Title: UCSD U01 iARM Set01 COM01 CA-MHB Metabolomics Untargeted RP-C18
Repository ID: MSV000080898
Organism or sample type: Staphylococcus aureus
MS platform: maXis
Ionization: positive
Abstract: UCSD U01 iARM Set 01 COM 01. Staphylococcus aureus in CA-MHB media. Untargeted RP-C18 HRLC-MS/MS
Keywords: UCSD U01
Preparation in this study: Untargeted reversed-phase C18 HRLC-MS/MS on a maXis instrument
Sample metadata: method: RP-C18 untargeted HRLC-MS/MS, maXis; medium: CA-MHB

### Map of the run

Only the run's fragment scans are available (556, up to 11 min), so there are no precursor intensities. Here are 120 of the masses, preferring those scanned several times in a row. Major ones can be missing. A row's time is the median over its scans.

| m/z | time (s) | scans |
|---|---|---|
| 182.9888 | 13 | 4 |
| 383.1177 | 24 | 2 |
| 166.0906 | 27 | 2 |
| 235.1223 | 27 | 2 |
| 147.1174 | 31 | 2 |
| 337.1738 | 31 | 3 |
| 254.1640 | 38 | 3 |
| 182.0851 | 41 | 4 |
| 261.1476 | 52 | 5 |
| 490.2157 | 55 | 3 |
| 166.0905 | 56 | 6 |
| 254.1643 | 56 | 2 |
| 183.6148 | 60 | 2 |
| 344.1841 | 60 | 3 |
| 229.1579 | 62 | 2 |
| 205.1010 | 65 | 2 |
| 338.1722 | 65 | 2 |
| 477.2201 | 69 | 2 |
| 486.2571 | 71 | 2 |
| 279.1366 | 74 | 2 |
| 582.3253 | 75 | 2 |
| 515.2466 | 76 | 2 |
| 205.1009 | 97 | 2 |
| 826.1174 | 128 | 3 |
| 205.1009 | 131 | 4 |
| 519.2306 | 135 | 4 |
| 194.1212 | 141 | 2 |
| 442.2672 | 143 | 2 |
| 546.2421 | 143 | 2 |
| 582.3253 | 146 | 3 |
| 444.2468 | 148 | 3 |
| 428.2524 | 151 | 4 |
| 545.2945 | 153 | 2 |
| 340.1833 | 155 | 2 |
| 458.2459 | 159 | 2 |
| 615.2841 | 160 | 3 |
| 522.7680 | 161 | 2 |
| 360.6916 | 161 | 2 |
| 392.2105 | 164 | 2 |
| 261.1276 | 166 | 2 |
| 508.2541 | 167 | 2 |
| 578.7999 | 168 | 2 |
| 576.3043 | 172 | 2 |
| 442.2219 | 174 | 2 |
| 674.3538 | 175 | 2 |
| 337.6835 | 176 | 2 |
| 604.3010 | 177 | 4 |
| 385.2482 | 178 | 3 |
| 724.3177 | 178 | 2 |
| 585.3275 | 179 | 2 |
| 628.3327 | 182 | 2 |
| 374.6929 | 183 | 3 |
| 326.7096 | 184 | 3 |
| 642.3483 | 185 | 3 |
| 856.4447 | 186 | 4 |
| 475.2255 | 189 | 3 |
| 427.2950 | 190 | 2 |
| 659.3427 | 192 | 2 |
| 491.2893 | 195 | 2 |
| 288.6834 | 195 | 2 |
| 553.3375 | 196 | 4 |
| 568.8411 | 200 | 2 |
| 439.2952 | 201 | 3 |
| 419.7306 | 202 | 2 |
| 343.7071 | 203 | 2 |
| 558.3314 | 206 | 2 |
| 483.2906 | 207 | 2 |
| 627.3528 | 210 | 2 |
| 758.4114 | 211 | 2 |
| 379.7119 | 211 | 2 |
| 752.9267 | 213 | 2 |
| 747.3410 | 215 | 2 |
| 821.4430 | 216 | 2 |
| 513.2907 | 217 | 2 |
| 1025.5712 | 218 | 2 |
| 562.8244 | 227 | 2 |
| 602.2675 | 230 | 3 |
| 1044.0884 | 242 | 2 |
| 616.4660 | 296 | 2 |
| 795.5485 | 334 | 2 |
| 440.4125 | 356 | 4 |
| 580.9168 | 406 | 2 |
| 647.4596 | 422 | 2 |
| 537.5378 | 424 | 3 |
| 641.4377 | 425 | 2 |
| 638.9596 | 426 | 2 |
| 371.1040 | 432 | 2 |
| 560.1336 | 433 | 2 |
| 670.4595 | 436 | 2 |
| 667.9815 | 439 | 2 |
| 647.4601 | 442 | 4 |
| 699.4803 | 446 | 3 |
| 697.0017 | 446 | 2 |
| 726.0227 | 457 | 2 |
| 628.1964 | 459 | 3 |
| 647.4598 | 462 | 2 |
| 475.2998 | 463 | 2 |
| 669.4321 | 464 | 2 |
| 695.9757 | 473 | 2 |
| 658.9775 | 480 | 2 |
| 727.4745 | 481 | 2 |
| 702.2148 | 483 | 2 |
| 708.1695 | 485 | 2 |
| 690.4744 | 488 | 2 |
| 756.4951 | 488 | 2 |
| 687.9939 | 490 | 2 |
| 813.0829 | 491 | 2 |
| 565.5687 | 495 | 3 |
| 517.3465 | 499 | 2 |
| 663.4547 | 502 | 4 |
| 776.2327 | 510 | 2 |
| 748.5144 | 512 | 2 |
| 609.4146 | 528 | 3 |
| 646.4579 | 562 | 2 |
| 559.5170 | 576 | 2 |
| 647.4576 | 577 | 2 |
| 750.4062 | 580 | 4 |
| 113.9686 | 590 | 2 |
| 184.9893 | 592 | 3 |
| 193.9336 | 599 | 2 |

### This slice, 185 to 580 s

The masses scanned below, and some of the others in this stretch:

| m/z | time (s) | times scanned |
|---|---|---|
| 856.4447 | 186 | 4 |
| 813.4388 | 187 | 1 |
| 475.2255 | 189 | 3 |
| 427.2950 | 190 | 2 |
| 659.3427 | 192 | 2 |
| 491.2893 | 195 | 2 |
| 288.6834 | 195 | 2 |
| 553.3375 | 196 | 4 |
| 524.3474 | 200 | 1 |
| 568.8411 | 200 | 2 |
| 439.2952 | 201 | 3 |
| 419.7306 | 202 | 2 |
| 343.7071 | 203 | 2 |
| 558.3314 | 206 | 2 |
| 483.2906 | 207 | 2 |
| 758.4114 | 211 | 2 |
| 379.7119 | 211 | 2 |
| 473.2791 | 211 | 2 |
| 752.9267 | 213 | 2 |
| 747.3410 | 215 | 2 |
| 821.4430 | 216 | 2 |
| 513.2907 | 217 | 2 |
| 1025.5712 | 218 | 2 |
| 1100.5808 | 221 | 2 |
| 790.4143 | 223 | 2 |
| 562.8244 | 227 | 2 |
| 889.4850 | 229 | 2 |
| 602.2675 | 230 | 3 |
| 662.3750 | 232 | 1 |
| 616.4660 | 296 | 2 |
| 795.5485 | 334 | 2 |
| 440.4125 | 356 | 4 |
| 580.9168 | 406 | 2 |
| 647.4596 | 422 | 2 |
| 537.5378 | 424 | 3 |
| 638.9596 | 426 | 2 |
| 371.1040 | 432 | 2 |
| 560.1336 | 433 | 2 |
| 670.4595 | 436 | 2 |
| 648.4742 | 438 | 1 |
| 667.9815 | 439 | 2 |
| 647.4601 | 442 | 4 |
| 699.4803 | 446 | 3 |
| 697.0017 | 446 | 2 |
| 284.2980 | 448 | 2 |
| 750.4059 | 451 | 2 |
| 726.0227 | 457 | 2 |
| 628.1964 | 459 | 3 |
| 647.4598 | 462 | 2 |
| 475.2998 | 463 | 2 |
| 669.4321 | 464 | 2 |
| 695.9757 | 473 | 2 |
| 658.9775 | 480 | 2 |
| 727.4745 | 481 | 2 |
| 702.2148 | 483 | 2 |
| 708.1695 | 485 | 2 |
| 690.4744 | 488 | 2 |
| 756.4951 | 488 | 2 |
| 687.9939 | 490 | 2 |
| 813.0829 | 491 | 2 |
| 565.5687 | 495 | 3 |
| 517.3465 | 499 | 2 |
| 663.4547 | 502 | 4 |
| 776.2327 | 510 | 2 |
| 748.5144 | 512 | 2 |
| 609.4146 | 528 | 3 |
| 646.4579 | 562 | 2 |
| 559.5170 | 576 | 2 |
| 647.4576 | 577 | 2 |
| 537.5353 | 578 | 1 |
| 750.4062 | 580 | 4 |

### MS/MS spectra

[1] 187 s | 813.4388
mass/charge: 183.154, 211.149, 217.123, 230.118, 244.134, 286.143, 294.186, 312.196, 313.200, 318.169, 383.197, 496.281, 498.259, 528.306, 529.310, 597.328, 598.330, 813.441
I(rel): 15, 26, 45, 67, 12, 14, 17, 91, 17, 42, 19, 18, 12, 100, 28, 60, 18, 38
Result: C36H61N8O13+; most likely C36H60N8O13 as [M+H]+. No structure assigned. Estimated probability 0.79.
Peak formulas, by exact mass: 813.441: C36H61N8O13+ precursor; 312.196: C20H26NO2+; 244.134: C15H18NO2+; 230.118: C14H16NO2+; 217.123: C14H17O2+; 211.149: C16H19+

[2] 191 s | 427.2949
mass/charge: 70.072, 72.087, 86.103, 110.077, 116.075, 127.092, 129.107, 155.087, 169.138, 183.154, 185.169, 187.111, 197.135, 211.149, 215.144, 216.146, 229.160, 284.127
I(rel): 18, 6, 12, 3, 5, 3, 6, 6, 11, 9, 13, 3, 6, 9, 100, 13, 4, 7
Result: C21H39N4O5+; most likely C21H38N4O5 as [M+H]+. No structure assigned. A better scan would help confirm this. Estimated probability 0.83.
Candidates for C21H38N4O5 [M+H]+, with the chance of each: CC(C)CC(NC(=O)C(N)C(C)C)C(=O)N1CCCC1C(=O)NC(C(=O)O)C(C)C (19%); CCC(C)C(NC(=O)C(N)C(C)C)C(=O)N1CCCC1C(=O)NC(C(=O)O)C(C)C (in silico) (7%); not listed (74%)
Peak formulas, by exact mass: 284.127: C12H18N3O5+; 229.160: C16H21O+; 215.144: C15H19O+; 211.149: C16H19+; 155.087: C12H11+

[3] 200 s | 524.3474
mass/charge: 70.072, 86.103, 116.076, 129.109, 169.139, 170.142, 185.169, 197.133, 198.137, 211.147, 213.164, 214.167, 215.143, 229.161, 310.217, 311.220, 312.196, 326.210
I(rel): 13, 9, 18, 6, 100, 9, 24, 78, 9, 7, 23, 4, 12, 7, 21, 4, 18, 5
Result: C26H46N5O6+; most likely C26H45N5O6 as [M+H]+. No structure assigned. Some main peaks are unassigned, so the spectrum may be mixed.

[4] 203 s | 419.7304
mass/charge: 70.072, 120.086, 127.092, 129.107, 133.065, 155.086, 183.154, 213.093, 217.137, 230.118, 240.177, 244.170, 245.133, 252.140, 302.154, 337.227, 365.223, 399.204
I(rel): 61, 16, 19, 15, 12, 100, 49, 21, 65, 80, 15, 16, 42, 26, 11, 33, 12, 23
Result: No formula scored well. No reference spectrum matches.

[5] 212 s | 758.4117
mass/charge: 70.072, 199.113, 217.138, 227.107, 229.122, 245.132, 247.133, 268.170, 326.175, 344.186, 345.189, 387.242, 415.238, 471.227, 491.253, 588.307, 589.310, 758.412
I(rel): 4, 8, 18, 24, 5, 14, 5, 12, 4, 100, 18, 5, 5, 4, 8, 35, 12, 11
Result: C37H56N7O10+; most likely C37H55N7O10 as [M+H]+. No structure assigned. Estimated probability 0.88. Likely class: Carboxylic acids and derivatives.
Candidates for C37H55N7O10 [M+H]+, with the chance of each: CC(NC(=O)C(N)C(C)C)C(=O)N1CCCC1C(=O)NC(Cc1ccccc1)C(=O)N1CCCC1C(=O)NC(CCC(=O)O)C(=O)NC(C(=O)O)C(C)C (in silico) (22%); not listed (78%)
Peak formulas, by exact mass: 758.412: C37H56N7O10+ precursor; 268.170: C18H22NO+; 247.133: C15H19O3+; 245.132: C19H17+; 229.122: C15H17O2+; 227.107: C15H15O2+; 199.113: C14H15O+

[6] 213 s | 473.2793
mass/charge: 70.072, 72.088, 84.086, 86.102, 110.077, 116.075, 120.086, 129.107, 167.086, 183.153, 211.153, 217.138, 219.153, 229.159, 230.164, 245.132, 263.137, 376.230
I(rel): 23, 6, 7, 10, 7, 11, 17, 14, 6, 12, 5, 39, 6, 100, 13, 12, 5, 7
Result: Composition C25H37N4O5+; not identified further. A better scan would help confirm this.

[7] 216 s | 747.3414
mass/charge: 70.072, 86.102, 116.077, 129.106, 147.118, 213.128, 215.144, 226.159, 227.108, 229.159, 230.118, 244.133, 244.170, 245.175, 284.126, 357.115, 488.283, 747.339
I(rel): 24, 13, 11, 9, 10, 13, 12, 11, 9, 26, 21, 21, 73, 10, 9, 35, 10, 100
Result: No formula scored well. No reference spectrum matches.

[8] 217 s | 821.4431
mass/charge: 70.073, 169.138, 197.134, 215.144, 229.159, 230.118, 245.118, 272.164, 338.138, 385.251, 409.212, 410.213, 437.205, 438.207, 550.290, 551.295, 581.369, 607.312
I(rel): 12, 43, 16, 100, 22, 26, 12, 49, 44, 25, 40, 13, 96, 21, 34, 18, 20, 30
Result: C38H61N8O12+; most likely C38H60N8O12 as [M+H]+. No structure assigned. Estimated probability 0.90.
Candidates for C38H60N8O12 [M+H]+, with the chance of each: CC(C)CC(NC(=O)C(NC(=O)C1CCCN1C(=O)C(CCC(=O)O)NC(=O)C1CCC(=O)N1)C(C)C)C(=O)NCC(=O)N1CCCC1C(=O)NC(C(=O)O)C(C)C (in silico) (20%); not listed (80%)
Peak formulas, by exact mass: 245.118: C15H17O3+; 230.118: C14H16NO2+; 229.159: C16H21O+; 215.144: C15H19O+

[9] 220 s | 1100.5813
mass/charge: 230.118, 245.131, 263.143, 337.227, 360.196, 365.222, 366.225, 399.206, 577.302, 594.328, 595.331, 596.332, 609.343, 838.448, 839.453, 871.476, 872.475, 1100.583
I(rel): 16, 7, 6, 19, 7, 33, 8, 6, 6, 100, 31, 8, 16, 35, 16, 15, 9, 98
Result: Composition C55H78N11O13+; not identified further. Estimated probability 0.98. Likely class: Carboxylic acids and derivatives.
Peak formulas, by exact mass: 1100.583: C55H78N11O13+ precursor; 337.227: C22H29N2O+; 263.143: C19H19O+; 230.118: C14H16NO2+

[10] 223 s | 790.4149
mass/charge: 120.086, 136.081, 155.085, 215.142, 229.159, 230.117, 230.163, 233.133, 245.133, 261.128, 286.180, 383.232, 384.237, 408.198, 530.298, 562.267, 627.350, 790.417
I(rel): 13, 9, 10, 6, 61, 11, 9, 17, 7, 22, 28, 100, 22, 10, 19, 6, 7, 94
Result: Likely CCC(C)C(NC(=O)C1CCCN1C(=O)CNC(=O)C1CCCN1C(=O)C(Cc1ccccc1)NC(=O)C1CCCN1C(=O)C(N)Cc1ccc(O)cc1)C(=O)O or a close isomer (C41H55N7O9, [M+H]+). Estimated probability 0.70.
Peak formulas, by exact mass: 790.417: C41H56N7O9+ precursor; 286.180: C18H24NO2+; 261.128: C19H17O+; 245.133: C19H17+; 233.133: C18H17+; 229.159: C16H21O+; 215.142: C15H19O+; 155.085: C12H11+

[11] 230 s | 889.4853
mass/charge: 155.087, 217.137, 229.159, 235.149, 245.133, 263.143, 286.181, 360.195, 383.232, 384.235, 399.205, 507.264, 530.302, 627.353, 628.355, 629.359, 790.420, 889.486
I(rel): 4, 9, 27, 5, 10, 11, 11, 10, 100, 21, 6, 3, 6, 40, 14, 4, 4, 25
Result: [M+H]+ of C46H64N8O10; a weak lead is CCC(C)C(NC(=O)C1CCCN1C(=O)CNC(=O)C1CCCN1C(=O)C(Cc1ccccc1)NC(=O)C1CCCN1C(=O)C(Cc1ccc(O)cc1)NC(=O)C(N)C(C)C)C(=O)O or something close to it. Estimated probability 0.51.
Candidates for C46H64N8O10 [M+H]+, with the chance of each: CCC(C)C(NC(=O)C1CCCN1C(=O)CNC(=O)C1CCCN1C(=O)C(Cc1ccccc1)NC(=O)C1CCCN1C(=O)C(Cc1ccc(O)cc1)NC(=O)C(N)C(C)C)C(=O)O (38%); not listed (62%)
Peak formulas, by exact mass: 889.486: C46H65N8O10+ precursor; 790.420: C41H56N7O9+ (C5H9NO lost); 286.181: C18H24NO2+; 263.143: C19H19O+; 235.149: C18H19+; 229.159: C16H21O+

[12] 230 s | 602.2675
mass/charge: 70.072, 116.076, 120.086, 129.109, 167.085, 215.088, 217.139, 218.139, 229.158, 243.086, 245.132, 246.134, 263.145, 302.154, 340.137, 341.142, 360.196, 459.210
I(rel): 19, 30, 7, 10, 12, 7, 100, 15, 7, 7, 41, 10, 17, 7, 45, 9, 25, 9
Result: C29H40N5O7S+; most likely C29H39N5O7S as [M+H]+. No structure assigned. A better scan would help confirm this. Estimated probability 0.93.
Candidates for C29H39N5O7S [M+H]+, with the chance of each: CSCCC(NC(=O)C1CCC(=O)N1)C(=O)N1CCCC1C(=O)NC(Cc1ccccc1)C(=O)N1CCCC1C(=O)O (in silico) (20%); not listed (80%)
Peak formulas, by exact mass: 229.158: C16H21O+; 217.139: C10H21N2OS+

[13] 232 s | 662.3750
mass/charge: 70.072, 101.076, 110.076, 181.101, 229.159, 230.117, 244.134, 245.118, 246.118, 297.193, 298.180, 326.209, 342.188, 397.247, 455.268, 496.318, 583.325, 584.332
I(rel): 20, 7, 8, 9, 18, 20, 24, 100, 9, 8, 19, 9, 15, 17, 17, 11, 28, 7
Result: Formula candidates: C32H56NO13+ 0.15. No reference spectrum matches.

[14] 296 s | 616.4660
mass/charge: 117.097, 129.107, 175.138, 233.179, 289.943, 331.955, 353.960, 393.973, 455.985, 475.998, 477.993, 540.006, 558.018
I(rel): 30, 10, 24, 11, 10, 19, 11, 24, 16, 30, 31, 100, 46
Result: Composition C30H66NO11+; not identified further. A better scan would help confirm this. Some main peaks are unassigned, so the spectrum may be mixed.

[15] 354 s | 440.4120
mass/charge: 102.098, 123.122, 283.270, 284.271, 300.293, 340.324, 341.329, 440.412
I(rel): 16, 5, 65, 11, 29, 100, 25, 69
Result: Composition C27H54NO3+; not identified further. A better scan would help confirm this.

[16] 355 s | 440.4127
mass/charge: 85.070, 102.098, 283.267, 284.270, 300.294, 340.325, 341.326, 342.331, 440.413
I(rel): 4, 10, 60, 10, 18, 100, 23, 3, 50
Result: Composition C27H54NO3+; not identified further. A better scan would help confirm this. Some main peaks are unassigned, so the spectrum may be mixed.

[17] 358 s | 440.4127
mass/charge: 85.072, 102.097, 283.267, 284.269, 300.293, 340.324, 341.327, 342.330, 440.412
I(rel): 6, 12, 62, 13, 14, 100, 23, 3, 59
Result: C27H54NO3+; most likely C27H53NO3 as [M+H]+. No structure assigned.

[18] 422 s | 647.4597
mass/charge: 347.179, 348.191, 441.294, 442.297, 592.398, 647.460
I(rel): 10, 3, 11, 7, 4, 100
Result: Tentatively Irgafos 168, CC(C)(C)c1ccc(OP(Oc2ccc(C(C)(C)C)cc2C(C)(C)C)Oc2ccc(C(C)(C)C)cc2C(C)(C)C)c(C(C)(C)C)c1 (C42H63O3P, [M+H]+). Estimated probability 0.68. Likely class: Benzene and substituted derivatives.
Candidates for C42H63O3P [M+H]+, with the chance of each: Irgafos 168, CC(C)(C)c1ccc(OP(Oc2ccc(C(C)(C)C)cc2C(C)(C)C)Oc2ccc(C(C)(C)C)cc2C(C)(C)C)c(C(C)(C)C)c1 (68%); CC(C)(C)C1=CC(C(C)(C)C)C(OP(Oc2ccc(C(C)(C)C)cc2C(C)(C)C)Oc2ccc(C(C)(C)C)cc2C(C)(C)C)=C=C1 (5%); tris(2,6-ditert-butylphenyl) phosphite, CC(C)(C)c1cccc(C(C)(C)C)c1OP(Oc1c(C(C)(C)C)cccc1C(C)(C)C)Oc1c(C(C)(C)C)cccc1C(C)(C)C (4%); not listed (23%)

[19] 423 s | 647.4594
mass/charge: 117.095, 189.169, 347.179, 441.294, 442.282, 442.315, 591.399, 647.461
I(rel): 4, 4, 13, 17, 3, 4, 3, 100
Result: [M+H]+ of C42H63O3P; a weak lead is Irgafos 168, CC(C)(C)c1ccc(OP(Oc2ccc(C(C)(C)C)cc2C(C)(C)C)Oc2ccc(C(C)(C)C)cc2C(C)(C)C)c(C(C)(C)C)c1 or something close to it. Estimated probability 0.59. Likely class: Benzene and substituted derivatives.
Candidates for C42H63O3P [M+H]+, with the chance of each: Irgafos 168, CC(C)(C)c1ccc(OP(Oc2ccc(C(C)(C)C)cc2C(C)(C)C)Oc2ccc(C(C)(C)C)cc2C(C)(C)C)c(C(C)(C)C)c1 (37%); tris(3,5-ditert-butylphenyl) phosphite, CC(C)(C)c1cc(OP(Oc2cc(C(C)(C)C)cc(C(C)(C)C)c2)Oc2cc(C(C)(C)C)cc(C(C)(C)C)c2)cc(C(C)(C)C)c1 (6%); tris(2,3-ditert-butylphenyl) phosphite, CC(C)(C)c1cccc(OP(Oc2cccc(C(C)(C)C)c2C(C)(C)C)Oc2cccc(C(C)(C)C)c2C(C)(C)C)c1C(C)(C)C (3%); not listed (54%)
Peak formulas, by exact mass: 647.461: C42H64O3P+ precursor; 591.399: C38H56O3P+ (C4H8 lost)

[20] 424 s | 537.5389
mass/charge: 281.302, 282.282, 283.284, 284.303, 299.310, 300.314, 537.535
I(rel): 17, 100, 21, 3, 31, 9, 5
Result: Composition C34H69N2O2+; not identified further. A better scan would help confirm this. Some main peaks are unassigned, so the spectrum may be mixed.

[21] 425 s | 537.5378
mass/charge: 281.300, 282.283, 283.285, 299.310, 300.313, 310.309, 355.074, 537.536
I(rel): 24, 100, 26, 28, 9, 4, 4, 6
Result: Composition C34H69N2O2+; not identified further. A better scan would help confirm this. Some main peaks are unassigned, so the spectrum may be mixed.

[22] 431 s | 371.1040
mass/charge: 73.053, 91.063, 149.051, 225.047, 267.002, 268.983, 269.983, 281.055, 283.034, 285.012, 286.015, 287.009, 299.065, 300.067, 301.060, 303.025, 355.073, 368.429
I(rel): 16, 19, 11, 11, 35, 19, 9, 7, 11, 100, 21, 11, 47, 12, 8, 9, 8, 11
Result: Likely siloxane background ion. Estimated probability 0.95.

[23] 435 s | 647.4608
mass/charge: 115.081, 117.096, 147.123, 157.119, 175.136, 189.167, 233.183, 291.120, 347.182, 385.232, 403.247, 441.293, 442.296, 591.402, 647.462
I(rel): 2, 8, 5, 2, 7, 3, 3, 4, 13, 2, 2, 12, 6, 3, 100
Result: Composition C42H64O3P+; not identified further. A better scan would help confirm this.

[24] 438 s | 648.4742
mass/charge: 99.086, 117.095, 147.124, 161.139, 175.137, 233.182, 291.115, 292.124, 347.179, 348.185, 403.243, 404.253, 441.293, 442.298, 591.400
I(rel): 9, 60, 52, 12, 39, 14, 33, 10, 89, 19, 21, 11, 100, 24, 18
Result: No formula scored well. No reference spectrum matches.

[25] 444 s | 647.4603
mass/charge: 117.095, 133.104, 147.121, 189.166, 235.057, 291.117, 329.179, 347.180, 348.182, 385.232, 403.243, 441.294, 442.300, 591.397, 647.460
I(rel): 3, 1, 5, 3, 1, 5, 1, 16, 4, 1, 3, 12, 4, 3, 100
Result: Tentatively Irgafos 168, CC(C)(C)c1ccc(OP(Oc2ccc(C(C)(C)C)cc2C(C)(C)C)Oc2ccc(C(C)(C)C)cc2C(C)(C)C)c(C(C)(C)C)c1 (C42H63O3P, [M+H]+). Estimated probability 0.60. Likely class: Benzene and substituted derivatives.
Candidates for C42H63O3P [M+H]+, with the chance of each: Irgafos 168, CC(C)(C)c1ccc(OP(Oc2ccc(C(C)(C)C)cc2C(C)(C)C)Oc2ccc(C(C)(C)C)cc2C(C)(C)C)c(C(C)(C)C)c1 (60%); tris(3,5-ditert-butylphenyl) phosphite, CC(C)(C)c1cc(OP(Oc2cc(C(C)(C)C)cc(C(C)(C)C)c2)Oc2cc(C(C)(C)C)cc(C(C)(C)C)c2)cc(C(C)(C)C)c1 (4%); not listed (36%)
Peak formulas, by exact mass: 647.460: C42H64O3P+ precursor; 591.397: C38H56O3P+ (C4H8 lost); 403.243: C24H36O3P+; 291.117: C23H15+

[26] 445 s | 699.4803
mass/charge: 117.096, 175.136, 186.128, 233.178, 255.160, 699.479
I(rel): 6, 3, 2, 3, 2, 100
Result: Likely siloxane background ion. A better scan would help confirm this. Estimated probability 0.90.

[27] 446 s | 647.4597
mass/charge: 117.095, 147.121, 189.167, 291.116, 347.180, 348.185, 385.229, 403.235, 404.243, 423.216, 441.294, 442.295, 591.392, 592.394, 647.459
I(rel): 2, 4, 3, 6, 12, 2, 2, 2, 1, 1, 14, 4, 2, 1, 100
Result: Tentatively Irgafos 168, CC(C)(C)c1ccc(OP(Oc2ccc(C(C)(C)C)cc2C(C)(C)C)Oc2ccc(C(C)(C)C)cc2C(C)(C)C)c(C(C)(C)C)c1 (C42H63O3P, [M+H]+). Estimated probability 0.59. Likely class: Benzene and substituted derivatives.
Candidates for C42H63O3P [M+H]+, with the chance of each: Irgafos 168, CC(C)(C)c1ccc(OP(Oc2ccc(C(C)(C)C)cc2C(C)(C)C)Oc2ccc(C(C)(C)C)cc2C(C)(C)C)c(C(C)(C)C)c1 (59%); tris(3,5-ditert-butylphenyl) phosphite, CC(C)(C)c1cc(OP(Oc2cc(C(C)(C)C)cc(C(C)(C)C)c2)Oc2cc(C(C)(C)C)cc(C(C)(C)C)c2)cc(C(C)(C)C)c1 (4%); not listed (37%)
Peak formulas, by exact mass: 647.459: C42H64O3P+ precursor; 591.392: C38H56O3P+ (C4H8 lost)

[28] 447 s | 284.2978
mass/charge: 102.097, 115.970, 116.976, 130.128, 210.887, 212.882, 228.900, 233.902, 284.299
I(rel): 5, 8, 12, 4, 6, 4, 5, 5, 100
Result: Likely inorganic or metal-containing ion. A better scan would help confirm this. Estimated probability 0.77.

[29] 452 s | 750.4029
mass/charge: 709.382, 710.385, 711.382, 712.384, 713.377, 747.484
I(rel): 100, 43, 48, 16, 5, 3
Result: Formula candidates: C37H61NNaO13+ 0.11. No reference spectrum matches.

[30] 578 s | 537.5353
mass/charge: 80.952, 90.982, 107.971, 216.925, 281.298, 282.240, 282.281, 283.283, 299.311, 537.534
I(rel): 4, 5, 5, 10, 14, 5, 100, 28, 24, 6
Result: Formula candidates: C34H69N2O2+ 0.09. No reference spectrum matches.

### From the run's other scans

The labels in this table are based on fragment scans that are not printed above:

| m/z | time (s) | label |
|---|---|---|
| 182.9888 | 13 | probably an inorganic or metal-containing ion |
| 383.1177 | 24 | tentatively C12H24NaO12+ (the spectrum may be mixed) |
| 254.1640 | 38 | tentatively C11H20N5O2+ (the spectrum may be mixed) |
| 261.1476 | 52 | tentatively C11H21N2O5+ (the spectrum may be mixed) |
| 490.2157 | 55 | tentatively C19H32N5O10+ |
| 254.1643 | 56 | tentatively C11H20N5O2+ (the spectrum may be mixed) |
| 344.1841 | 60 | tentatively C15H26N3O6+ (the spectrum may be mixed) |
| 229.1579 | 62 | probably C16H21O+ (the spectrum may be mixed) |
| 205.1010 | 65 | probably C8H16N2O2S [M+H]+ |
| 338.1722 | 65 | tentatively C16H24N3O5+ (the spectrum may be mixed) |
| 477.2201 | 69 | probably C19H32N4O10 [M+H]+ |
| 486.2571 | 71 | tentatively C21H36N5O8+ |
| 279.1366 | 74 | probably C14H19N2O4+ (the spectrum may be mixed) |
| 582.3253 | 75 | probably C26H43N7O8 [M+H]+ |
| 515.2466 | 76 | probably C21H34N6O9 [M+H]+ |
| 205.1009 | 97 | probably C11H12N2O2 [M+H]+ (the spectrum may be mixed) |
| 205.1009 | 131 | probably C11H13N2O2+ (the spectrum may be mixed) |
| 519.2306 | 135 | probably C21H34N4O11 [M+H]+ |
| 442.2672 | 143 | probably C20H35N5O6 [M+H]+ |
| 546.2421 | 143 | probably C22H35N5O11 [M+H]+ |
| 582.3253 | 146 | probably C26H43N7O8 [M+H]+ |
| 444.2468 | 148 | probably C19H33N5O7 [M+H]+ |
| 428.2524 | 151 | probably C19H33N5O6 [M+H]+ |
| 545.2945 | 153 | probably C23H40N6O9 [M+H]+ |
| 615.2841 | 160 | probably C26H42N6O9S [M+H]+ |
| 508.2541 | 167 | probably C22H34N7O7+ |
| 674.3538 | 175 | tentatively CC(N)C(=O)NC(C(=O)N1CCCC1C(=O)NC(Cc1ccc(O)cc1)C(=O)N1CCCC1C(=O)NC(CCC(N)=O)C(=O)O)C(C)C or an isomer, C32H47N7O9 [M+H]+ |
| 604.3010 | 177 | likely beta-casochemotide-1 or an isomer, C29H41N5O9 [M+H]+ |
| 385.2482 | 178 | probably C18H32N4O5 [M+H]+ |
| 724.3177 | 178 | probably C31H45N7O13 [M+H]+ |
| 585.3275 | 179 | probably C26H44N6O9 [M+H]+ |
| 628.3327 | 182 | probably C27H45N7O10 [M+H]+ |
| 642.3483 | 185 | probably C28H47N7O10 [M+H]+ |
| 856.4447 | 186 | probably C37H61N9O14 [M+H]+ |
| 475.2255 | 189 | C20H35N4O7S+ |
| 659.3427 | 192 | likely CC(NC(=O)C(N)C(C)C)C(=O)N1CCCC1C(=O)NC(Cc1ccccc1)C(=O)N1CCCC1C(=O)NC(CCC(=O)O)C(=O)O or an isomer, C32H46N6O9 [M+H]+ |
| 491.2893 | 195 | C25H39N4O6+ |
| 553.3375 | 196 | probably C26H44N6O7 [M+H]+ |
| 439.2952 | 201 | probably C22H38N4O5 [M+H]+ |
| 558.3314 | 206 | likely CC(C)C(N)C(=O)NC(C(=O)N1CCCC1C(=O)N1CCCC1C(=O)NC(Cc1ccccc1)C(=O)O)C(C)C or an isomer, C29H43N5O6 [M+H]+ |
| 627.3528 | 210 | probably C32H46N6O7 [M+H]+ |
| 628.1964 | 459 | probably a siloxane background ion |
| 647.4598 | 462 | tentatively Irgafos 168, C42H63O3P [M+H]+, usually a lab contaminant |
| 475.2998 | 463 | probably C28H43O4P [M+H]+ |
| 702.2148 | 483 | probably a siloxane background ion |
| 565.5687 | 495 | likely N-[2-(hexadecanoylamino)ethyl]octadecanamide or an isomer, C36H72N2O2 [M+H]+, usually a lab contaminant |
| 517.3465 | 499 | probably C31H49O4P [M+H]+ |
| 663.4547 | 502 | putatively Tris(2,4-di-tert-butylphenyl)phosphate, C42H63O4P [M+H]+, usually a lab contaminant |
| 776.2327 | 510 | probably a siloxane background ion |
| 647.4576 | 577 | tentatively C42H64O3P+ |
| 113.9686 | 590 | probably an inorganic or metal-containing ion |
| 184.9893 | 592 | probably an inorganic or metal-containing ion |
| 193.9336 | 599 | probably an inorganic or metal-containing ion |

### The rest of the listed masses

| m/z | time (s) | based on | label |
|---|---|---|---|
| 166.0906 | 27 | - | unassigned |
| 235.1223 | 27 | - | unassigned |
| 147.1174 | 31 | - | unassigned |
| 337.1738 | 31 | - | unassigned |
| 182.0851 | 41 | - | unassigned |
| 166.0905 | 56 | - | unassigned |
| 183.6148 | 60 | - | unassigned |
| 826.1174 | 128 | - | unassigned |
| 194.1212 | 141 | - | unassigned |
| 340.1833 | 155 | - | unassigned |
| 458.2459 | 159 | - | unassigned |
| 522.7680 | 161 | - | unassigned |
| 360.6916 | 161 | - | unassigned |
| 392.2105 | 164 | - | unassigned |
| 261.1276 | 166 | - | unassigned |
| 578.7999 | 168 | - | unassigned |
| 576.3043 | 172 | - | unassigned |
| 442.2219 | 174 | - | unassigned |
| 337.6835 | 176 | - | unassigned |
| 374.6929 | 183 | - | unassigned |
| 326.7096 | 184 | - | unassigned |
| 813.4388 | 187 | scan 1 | probably C36H60N8O13 [M+H]+ |
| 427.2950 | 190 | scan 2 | probably C21H38N4O5 [M+H]+ |
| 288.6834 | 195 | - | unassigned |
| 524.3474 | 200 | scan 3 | probably C26H45N5O6 [M+H]+ (the spectrum may be mixed) |
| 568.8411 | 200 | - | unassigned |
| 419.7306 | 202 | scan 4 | unassigned |
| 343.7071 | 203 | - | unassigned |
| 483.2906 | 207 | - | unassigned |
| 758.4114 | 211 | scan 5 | probably C37H55N7O10 [M+H]+ |
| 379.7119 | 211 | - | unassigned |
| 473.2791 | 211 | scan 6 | probably C25H37N4O5+ |
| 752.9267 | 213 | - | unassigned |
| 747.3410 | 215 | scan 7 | unassigned |
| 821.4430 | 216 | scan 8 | probably C38H60N8O12 [M+H]+ |
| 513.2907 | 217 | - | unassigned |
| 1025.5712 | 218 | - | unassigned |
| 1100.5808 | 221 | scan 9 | C55H78N11O13+ |
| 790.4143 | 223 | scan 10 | likely CCC(C)C(NC(=O)C1CCCN1C(=O)CNC(=O)C1CCCN1C(=O)C(Cc1ccccc1)NC(=O)C1CCCN1C(=O)C(N)Cc1ccc(O)cc1)C(=O)O or an isomer, C41H55N7O9 [M+H]+ |
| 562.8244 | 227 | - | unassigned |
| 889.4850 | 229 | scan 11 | tentatively CCC(C)C(NC(=O)C1CCCN1C(=O)CNC(=O)C1CCCN1C(=O)C(Cc1ccccc1)NC(=O)C1CCCN1C(=O)C(Cc1ccc(O)cc1)NC(=O)C(N)C(C)C)C(=O)O or an isomer, C46H64N8O10 [M+H]+ |
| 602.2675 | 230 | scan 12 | probably C29H39N5O7S [M+H]+ |
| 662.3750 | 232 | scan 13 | unassigned |
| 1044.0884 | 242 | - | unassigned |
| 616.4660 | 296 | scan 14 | probably C30H66NO11+ (the spectrum may be mixed) |
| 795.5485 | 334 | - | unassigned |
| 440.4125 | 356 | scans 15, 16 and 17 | probably C27H53NO3 [M+H]+ |
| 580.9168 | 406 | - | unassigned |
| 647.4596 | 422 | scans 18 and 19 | tentatively Irgafos 168, C42H63O3P [M+H]+, usually a lab contaminant |
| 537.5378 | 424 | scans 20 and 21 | probably C34H69N2O2+ (the spectrum may be mixed) |
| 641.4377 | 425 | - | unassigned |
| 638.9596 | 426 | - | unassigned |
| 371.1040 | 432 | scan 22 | probably a siloxane background ion |
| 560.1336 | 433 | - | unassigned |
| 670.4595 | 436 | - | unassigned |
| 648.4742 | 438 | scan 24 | unassigned |
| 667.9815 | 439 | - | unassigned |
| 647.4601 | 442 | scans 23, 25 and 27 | tentatively Irgafos 168, C42H63O3P [M+H]+, usually a lab contaminant |
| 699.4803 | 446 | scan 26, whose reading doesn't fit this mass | unassigned |
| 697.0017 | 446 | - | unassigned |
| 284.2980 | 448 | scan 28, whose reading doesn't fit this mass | unassigned |
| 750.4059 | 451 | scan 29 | unassigned |
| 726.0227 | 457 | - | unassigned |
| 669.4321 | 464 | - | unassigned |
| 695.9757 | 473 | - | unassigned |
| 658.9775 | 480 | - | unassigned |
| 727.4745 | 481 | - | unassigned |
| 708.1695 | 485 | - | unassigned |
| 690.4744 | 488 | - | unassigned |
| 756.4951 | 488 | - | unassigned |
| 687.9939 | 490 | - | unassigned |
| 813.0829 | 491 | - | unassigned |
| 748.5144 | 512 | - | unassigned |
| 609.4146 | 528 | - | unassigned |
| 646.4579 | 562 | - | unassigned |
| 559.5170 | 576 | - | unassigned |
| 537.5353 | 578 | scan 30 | unassigned |
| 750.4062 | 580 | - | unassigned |